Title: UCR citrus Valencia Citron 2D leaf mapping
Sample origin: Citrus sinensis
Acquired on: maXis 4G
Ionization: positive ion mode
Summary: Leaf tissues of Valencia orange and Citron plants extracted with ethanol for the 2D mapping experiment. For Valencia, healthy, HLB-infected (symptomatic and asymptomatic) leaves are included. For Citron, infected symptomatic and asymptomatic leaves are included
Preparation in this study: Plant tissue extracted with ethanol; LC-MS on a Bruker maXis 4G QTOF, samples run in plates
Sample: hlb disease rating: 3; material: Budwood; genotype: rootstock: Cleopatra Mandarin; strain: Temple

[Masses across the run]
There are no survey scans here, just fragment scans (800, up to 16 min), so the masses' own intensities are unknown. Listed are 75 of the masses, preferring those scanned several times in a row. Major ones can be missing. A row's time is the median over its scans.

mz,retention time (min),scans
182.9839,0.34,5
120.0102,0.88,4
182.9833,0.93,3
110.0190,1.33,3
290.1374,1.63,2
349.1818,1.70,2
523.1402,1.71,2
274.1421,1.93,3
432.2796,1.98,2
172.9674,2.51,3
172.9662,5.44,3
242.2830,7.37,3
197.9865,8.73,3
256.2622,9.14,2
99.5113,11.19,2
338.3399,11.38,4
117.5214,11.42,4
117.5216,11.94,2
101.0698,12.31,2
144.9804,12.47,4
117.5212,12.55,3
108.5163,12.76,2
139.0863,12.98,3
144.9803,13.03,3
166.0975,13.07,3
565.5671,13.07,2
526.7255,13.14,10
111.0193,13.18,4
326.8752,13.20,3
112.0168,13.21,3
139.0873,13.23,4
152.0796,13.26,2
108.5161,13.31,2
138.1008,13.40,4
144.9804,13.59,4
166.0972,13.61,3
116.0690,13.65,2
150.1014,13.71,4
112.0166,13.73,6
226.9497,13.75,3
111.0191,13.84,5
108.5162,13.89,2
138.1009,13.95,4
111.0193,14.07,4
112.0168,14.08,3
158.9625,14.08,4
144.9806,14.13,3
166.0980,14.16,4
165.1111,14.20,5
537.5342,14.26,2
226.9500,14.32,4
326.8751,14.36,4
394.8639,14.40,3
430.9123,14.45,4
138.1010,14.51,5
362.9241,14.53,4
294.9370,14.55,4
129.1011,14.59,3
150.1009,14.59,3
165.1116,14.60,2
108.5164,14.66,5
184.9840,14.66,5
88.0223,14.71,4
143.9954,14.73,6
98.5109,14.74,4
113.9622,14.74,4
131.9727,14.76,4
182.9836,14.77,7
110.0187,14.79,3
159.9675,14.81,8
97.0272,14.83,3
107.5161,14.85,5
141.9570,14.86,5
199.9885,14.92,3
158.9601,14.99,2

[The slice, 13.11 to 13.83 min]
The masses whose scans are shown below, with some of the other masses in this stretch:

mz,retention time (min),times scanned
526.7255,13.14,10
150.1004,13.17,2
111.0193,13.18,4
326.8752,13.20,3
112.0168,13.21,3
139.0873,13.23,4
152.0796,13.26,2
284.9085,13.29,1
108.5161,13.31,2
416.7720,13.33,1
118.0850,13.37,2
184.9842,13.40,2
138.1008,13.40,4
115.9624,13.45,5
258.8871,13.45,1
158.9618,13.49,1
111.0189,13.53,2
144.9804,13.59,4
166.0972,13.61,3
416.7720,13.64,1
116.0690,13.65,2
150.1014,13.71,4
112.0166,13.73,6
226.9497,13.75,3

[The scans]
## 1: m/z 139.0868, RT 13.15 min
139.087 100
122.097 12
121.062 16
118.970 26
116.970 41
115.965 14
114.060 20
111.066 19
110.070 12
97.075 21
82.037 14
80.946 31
Best ion formula, uncertain: C7H11N2O+. This scan alone may not settle the call.

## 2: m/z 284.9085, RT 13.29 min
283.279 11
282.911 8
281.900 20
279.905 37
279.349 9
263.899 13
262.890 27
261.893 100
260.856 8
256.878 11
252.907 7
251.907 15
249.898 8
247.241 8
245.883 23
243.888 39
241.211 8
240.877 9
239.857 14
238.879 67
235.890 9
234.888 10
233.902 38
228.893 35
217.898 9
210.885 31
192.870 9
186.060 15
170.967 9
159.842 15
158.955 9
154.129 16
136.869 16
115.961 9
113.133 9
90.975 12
Neutral losses: C2H4 to 256.878. No formula scored well. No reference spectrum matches.

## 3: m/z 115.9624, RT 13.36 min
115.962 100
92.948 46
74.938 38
Reads as inorganic or metal-containing ion. Estimated probability 0.80.

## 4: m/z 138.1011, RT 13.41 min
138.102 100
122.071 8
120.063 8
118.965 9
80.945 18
Best ion formula, uncertain: C7H12N3+. This scan alone may not settle the call.

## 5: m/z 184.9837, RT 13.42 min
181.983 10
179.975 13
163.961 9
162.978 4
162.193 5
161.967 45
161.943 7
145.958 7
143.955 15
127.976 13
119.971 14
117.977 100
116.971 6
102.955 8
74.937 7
Reads as inorganic or metal-containing ion. Estimated probability 0.80.

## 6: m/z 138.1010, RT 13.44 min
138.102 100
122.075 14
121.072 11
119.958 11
Best ion formula, uncertain: C5H13N3Na+. This scan alone may not settle the call.

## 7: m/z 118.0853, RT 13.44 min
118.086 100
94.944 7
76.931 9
Best ion formula, uncertain: C5H12NO2+. This scan alone may not settle the call.

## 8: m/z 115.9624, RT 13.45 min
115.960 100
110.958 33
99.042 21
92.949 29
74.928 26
Reads as inorganic or metal-containing ion. Estimated probability 0.80.

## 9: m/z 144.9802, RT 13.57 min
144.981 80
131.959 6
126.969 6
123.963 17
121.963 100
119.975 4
Reads as inorganic or metal-containing ion. Estimated probability 0.80.

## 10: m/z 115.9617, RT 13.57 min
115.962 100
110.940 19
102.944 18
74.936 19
Reads as inorganic or metal-containing ion. This scan alone may not settle the call. Estimated probability 0.78.

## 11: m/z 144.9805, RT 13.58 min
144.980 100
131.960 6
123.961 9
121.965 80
Reads as inorganic or metal-containing ion. Estimated probability 0.80.

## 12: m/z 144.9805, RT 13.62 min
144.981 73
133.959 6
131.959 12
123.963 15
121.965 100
Reads as inorganic or metal-containing ion. Estimated probability 0.80.

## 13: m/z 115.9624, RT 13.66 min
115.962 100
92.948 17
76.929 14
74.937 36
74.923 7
Reads as inorganic or metal-containing ion. Estimated probability 0.80.

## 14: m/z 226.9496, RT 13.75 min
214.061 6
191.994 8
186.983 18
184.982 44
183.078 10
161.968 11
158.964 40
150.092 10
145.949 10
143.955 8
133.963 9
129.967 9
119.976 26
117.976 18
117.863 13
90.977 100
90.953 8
Reads as salt cluster ion. This scan alone may not settle the call. Estimated probability 0.78.

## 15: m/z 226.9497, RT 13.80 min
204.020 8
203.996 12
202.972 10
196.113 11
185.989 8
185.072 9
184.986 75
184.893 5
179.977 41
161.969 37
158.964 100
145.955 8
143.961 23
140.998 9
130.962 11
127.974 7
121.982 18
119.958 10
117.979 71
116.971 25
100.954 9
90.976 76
Reads as salt cluster ion. Estimated probability 0.80.

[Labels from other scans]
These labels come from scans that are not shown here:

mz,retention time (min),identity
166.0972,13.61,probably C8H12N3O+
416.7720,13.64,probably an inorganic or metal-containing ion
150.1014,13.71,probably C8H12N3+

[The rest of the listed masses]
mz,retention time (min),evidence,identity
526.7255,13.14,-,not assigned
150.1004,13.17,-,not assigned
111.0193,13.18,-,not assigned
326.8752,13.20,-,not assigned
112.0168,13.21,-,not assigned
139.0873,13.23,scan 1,tentatively C7H11N2O+
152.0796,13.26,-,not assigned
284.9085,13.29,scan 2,not assigned
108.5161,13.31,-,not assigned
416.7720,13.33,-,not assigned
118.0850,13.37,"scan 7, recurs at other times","tentatively C5H12NO2+ (perhaps background, or a peak's tail)"
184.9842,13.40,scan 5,probably an inorganic or metal-containing ion
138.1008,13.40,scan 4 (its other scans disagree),tentatively C7H12N3+
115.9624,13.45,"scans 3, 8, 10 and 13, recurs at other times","probably an inorganic or metal-containing ion (perhaps background, or a peak's tail)"
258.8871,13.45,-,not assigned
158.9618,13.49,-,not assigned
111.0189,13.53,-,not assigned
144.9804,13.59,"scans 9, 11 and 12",probably an inorganic or metal-containing ion
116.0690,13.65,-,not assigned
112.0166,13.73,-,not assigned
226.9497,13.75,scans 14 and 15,probably a salt cluster ion